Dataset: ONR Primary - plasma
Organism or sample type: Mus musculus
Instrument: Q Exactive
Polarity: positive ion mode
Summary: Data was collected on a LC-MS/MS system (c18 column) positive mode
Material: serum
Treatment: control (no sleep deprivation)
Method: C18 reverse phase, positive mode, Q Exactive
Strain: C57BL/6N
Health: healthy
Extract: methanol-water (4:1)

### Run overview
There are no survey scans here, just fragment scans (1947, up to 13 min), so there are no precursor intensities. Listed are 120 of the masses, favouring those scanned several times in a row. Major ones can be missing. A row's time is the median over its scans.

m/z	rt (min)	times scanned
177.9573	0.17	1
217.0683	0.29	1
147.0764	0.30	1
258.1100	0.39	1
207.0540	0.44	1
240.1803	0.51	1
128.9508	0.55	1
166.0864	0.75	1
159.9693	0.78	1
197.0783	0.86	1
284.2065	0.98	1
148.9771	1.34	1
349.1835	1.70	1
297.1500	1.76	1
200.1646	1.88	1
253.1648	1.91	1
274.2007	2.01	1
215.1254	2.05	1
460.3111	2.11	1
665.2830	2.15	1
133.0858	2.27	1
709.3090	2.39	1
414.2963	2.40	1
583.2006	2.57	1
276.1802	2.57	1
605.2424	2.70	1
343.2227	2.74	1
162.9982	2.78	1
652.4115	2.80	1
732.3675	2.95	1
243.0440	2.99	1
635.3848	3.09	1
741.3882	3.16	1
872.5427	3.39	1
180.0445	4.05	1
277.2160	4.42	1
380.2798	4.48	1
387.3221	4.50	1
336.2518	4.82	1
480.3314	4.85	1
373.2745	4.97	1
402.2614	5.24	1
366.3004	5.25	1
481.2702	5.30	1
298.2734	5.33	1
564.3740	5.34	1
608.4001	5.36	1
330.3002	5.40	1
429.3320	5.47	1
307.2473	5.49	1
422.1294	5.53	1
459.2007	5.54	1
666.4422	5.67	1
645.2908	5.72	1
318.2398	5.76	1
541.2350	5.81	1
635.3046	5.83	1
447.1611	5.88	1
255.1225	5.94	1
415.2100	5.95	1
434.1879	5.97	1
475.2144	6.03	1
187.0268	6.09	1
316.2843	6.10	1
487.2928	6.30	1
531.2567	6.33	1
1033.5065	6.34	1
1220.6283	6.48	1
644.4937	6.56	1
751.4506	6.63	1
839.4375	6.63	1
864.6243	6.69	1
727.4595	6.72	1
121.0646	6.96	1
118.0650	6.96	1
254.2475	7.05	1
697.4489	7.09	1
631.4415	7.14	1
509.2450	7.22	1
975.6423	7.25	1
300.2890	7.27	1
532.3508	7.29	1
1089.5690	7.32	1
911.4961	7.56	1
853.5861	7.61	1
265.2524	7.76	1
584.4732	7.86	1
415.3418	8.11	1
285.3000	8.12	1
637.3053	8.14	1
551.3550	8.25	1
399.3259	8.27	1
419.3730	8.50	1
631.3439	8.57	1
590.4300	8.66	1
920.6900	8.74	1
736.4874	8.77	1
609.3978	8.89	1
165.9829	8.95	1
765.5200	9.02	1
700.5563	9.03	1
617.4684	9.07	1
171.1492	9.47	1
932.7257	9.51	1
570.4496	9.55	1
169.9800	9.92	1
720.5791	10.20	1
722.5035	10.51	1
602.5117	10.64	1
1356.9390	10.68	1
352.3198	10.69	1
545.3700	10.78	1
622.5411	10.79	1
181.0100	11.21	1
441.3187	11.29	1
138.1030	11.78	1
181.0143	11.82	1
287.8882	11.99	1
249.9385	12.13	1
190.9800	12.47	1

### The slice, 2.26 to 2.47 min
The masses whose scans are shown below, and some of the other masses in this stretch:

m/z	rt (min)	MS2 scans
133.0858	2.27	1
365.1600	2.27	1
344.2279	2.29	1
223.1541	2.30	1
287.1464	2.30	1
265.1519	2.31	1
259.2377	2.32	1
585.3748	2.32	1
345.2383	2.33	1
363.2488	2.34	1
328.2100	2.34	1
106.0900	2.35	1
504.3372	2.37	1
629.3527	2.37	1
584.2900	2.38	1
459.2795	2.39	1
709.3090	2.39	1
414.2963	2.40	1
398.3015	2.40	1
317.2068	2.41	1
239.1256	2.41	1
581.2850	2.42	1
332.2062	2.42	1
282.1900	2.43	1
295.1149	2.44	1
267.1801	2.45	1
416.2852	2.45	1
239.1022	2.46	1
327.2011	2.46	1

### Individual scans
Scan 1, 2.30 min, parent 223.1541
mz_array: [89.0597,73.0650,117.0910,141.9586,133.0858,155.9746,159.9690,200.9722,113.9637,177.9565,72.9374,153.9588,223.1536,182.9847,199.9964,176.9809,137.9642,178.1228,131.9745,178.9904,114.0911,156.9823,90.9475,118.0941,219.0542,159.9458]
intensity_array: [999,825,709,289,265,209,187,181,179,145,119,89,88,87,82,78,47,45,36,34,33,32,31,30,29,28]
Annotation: [M+H]+ of C10H22O5; best candidate, uncertain: 3,6,9,12-Tetraoxatetradecan-1-ol, CCOCCOCCOCCOCCO.
Possible structures for C10H22O5 [M+H]+ (probability): 3,6,9,12-Tetraoxatetradecan-1-ol, CCOCCOCCOCCOCCO (65%); none of these (35%)
Peak formulas, by exact mass: 223.1536 C10H23O5+ precursor; 117.0910 C6H13O2+; 89.0597 C4H9O2+; 73.0650 C4H9O+

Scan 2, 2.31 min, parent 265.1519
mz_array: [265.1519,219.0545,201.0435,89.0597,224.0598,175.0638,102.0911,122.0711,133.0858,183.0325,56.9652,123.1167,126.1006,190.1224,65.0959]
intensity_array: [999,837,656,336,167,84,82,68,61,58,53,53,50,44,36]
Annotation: Fragments with one fitting formula: 123.1167 C9H15+, 102.0911 C5H12NO+, 89.0597 C4H9O2+. Commonly read as 89.0597 (polyethylene glycol unit), though other structures fit. Formula: undetermined. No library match.

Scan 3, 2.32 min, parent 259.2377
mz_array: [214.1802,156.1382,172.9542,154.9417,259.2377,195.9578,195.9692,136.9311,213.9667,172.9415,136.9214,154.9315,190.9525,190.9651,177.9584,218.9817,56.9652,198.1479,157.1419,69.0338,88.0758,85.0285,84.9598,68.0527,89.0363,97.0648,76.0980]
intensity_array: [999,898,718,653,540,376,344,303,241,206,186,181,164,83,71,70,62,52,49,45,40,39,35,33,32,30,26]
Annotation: Tentative composition C14H31N2O2+. Some main peaks are unassigned, so the spectrum may be mixed.

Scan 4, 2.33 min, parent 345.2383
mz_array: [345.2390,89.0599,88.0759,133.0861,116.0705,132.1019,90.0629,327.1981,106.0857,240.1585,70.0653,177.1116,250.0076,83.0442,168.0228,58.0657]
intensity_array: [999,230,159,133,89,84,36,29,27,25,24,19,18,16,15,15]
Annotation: Composition C17H33N2O5+; not identified further. Another ion of the same compound would help confirm this.
Peak formulas, by exact mass: 345.2390 C17H33N2O5+ precursor; 240.1585 C13H22NO3+; 132.1019 C6H14NO2+; 116.0705 C5H10NO2+; 106.0857 C4H12NO2+; 88.0759 C4H10NO+; 70.0653 C4H8N+; 58.0657 C3H8N+

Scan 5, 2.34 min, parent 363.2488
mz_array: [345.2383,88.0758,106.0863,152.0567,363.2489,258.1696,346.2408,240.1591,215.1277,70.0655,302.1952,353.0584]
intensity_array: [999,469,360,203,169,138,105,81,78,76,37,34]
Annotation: C17H35N2O6+; most likely C17H34N2O6 as [M+H]+. No structure assigned. Class: Fatty Acyls.
Possible structures for C17H34N2O6 [M+H]+ (probability): bis[2-(2-hydroxyethylamino)ethyl] nonanedioate, O=C(CCCCCCCC(=O)OCCNCCO)OCCNCCO (29%); N,N,N',N'-tetrakis(2-hydroxyethyl)nonanediamide, O=C(CCCCCCCC(=O)N(CCO)CCO)N(CCO)CCO (23%); CC(C)(CCC(=O)N(CCO)CCO)CCC(=O)N(CCO)CCO (5%); none of these (43%)
Peak formulas, by exact mass: 363.2489 C17H35N2O6+ precursor; 345.2383 C17H33N2O5+; 258.1696 C13H24NO4+; 215.1277 C11H19O4+; 106.0863 C4H12NO2+; 88.0758 C4H10NO+; 70.0655 C4H8N+

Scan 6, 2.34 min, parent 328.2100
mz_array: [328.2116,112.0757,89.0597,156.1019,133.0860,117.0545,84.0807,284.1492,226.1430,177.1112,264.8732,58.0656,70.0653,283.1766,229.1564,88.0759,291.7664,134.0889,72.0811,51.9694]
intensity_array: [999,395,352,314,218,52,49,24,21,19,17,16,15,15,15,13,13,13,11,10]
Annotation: Fragments with one fitting formula: 156.1019 C8H14NO2+, 117.0545 C5H9O3+, 112.0757 C6H10NO+, 89.0597 C4H9O2+, 84.0807 C5H10N+. Commonly read as 89.0597 (polyethylene glycol unit), though other structures fit. Formula: undetermined. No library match.

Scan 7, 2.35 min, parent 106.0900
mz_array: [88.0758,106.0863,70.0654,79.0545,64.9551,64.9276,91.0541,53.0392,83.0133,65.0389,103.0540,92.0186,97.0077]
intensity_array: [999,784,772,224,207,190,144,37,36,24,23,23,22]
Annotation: Formula: undetermined. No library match.

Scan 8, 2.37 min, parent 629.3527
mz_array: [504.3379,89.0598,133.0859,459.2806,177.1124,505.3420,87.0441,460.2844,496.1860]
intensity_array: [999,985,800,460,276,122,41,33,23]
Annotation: Fragments with one fitting formula: 89.0598 C4H9O2+. Commonly read as 89.0598 (polyethylene glycol unit), though other structures fit. Formula: undetermined. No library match.

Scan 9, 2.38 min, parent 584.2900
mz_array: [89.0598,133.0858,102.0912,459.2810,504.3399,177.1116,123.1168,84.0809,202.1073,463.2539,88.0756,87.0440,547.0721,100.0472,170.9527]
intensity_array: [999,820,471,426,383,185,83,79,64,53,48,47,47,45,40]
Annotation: Candidate ion formulas, none certain: C25H46NO14+, score 0.61. If C25H46NO14+: fragments: 463.2539 C22H39O10+, 459.2810 C20H43O11+, 202.1073 C9H16NO4+, 177.1116 C8H17O4+, 123.1168 C9H15+, 89.0598 C4H9O2+, 87.0440 C4H7O2+. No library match.

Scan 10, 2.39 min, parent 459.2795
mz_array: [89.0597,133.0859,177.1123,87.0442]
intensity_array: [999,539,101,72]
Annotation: Composition C20H43O11+; not identified further. Class: Organooxygen compounds.
Peak formulas, by exact mass: 177.1123 C8H17O4+; 89.0597 C4H9O2+; 87.0442 C4H7O2+

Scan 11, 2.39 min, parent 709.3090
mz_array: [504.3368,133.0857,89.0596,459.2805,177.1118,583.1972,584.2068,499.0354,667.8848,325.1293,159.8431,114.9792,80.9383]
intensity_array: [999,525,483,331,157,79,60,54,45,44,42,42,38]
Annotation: Fragments with one fitting formula: 89.0596 C4H9O2+. Commonly read as 89.0596 (polyethylene glycol unit), though other structures fit. Formula: undetermined. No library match.

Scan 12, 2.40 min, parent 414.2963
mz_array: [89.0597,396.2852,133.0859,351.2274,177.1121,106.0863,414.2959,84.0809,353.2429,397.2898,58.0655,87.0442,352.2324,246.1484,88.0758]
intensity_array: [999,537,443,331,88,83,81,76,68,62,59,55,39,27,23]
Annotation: Formula C21H39N3O5 ([M+H]+), rings plus double bonds: 4. No structure assigned.
Peak formulas, by exact mass: 414.2959 C21H40N3O5+ precursor; 396.2852 C21H38N3O4+; 353.2429 C19H33N2O4+; 351.2274 C19H31N2O4+; 106.0863 C4H12NO2+; 87.0442 C4H7O2+; 84.0809 C5H10N+; 58.0655 C3H8N+

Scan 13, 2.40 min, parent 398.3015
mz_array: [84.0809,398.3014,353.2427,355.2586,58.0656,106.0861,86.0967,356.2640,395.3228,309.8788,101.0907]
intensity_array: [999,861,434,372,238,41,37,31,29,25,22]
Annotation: Tentative composition C21H40N3O4+.
Peak formulas, by exact mass: 398.3014 C21H40N3O4+ precursor; 355.2586 C19H35N2O4+; 353.2427 C19H33N2O4+; 106.0861 C4H12NO2+; 84.0809 C5H10N+; 58.0656 C3H8N+

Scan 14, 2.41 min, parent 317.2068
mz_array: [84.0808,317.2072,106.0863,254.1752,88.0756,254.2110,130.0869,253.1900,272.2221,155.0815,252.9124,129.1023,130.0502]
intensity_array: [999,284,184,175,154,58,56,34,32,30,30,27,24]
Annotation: C15H29N2O5+; most likely C15H28N2O5 as [M+H]+. No structure assigned. Class: Carboxylic acids and derivatives.
Peak formulas, by exact mass: 317.2072 C15H29N2O5+ precursor; 254.1752 C14H24NO3+; 130.0869 C6H12NO2+; 106.0863 C4H12NO2+; 88.0756 C4H10NO+; 84.0808 C5H10N+

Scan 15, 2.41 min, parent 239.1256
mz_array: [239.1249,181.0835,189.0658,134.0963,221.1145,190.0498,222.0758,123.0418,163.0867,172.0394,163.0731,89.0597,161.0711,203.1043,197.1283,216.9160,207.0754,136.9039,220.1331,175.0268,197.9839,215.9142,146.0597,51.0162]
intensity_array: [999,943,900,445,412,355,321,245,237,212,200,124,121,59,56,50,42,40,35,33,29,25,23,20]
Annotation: Tentative composition C11H20NaO4+. The call may need more than this one scan.

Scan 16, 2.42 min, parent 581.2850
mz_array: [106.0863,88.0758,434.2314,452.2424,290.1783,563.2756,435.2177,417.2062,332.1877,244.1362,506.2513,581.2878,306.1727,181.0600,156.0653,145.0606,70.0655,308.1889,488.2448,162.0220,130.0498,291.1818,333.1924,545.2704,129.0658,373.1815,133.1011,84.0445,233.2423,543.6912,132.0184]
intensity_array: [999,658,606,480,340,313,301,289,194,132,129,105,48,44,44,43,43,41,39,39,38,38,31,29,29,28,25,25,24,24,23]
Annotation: Tentative composition C32H41N2O8+.
Peak formulas, by exact mass: 581.2878 C32H41N2O8+ precursor; 563.2756 C32H39N2O7+; 452.2424 C27H34NO5+; 435.2177 C27H31O5+; 434.2314 C27H32NO4+; 417.2062 C27H29O4+; 332.1877 C22H24N2O+•; 290.1783 C20H22N2+•; 181.0600 C8H9N2O3+; 156.0653 C7H10NO3+; 145.0606 C5H9N2O3+; 106.0863 C4H12NO2+; 88.0758 C4H10NO+; 70.0655 C4H8N+

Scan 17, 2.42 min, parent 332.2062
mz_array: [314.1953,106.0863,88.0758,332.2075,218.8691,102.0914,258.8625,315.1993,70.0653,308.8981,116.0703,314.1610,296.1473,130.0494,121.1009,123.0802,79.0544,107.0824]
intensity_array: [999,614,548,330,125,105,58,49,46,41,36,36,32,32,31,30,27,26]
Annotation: Tentative composition C16H30NO6+.
Peak formulas, by exact mass: 332.2075 C16H30NO6+ precursor; 314.1953 C16H28NO5+; 106.0863 C4H12NO2+; 102.0914 C5H12NO+; 88.0758 C4H10NO+; 70.0653 C4H8N+

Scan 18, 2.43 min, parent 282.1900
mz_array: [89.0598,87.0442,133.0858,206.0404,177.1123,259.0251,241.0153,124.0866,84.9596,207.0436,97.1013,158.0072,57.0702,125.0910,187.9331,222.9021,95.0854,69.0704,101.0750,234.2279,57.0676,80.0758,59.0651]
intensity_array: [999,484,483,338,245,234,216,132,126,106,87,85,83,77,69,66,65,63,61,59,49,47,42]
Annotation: C12H28NO6+; most likely C12H24O6 as [M+NH4]+. No structure assigned.
Possible structures (probability): 18-Crown-6, C1COCCOCCOCCOCCOCCO1 as [M+NH4]+ (44%); NCCOCCOCCOCCOCCOCCO as [M+H]+ (7%); none of these (49%)
Peak formulas, by exact mass: 177.1123 C8H17O4+; 97.1013 C7H13+; 95.0854 C7H11+; 89.0598 C4H9O2+; 87.0442 C4H7O2+; 69.0704 C5H9+; 57.0702 C4H9+

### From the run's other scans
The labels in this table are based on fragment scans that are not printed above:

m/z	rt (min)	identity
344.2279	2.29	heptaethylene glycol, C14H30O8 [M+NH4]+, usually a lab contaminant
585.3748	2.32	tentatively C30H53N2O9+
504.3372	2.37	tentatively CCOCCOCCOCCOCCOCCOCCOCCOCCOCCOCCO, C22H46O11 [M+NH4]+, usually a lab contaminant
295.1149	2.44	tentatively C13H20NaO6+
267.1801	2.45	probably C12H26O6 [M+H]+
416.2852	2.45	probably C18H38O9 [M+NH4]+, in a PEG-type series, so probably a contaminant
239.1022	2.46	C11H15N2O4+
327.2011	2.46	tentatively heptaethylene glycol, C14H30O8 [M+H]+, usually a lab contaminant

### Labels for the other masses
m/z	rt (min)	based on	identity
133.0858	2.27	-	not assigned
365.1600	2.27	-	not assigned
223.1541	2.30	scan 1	tentatively 3,6,9,12-Tetraoxatetradecan-1-ol, C10H22O5 [M+H]+, usually a lab contaminant
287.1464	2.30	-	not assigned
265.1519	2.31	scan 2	not assigned
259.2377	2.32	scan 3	tentatively C14H31N2O2+ (the spectrum may be mixed)
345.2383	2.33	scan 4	probably C17H33N2O5+
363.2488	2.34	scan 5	probably C17H34N2O6 [M+H]+
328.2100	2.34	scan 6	not assigned
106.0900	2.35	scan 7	not assigned
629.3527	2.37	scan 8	not assigned
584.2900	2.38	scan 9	not assigned
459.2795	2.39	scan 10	C20H43O11+
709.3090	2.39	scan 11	not assigned
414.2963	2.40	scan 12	probably C21H39N3O5 [M+H]+
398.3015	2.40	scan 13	tentatively C21H40N3O4+
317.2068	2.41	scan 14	probably C15H28N2O5 [M+H]+
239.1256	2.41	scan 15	tentatively C11H20NaO4+
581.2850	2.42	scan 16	tentatively C32H41N2O8+
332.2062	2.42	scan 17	tentatively C16H30NO6+
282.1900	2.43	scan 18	probably C12H24O6 [M+NH4]+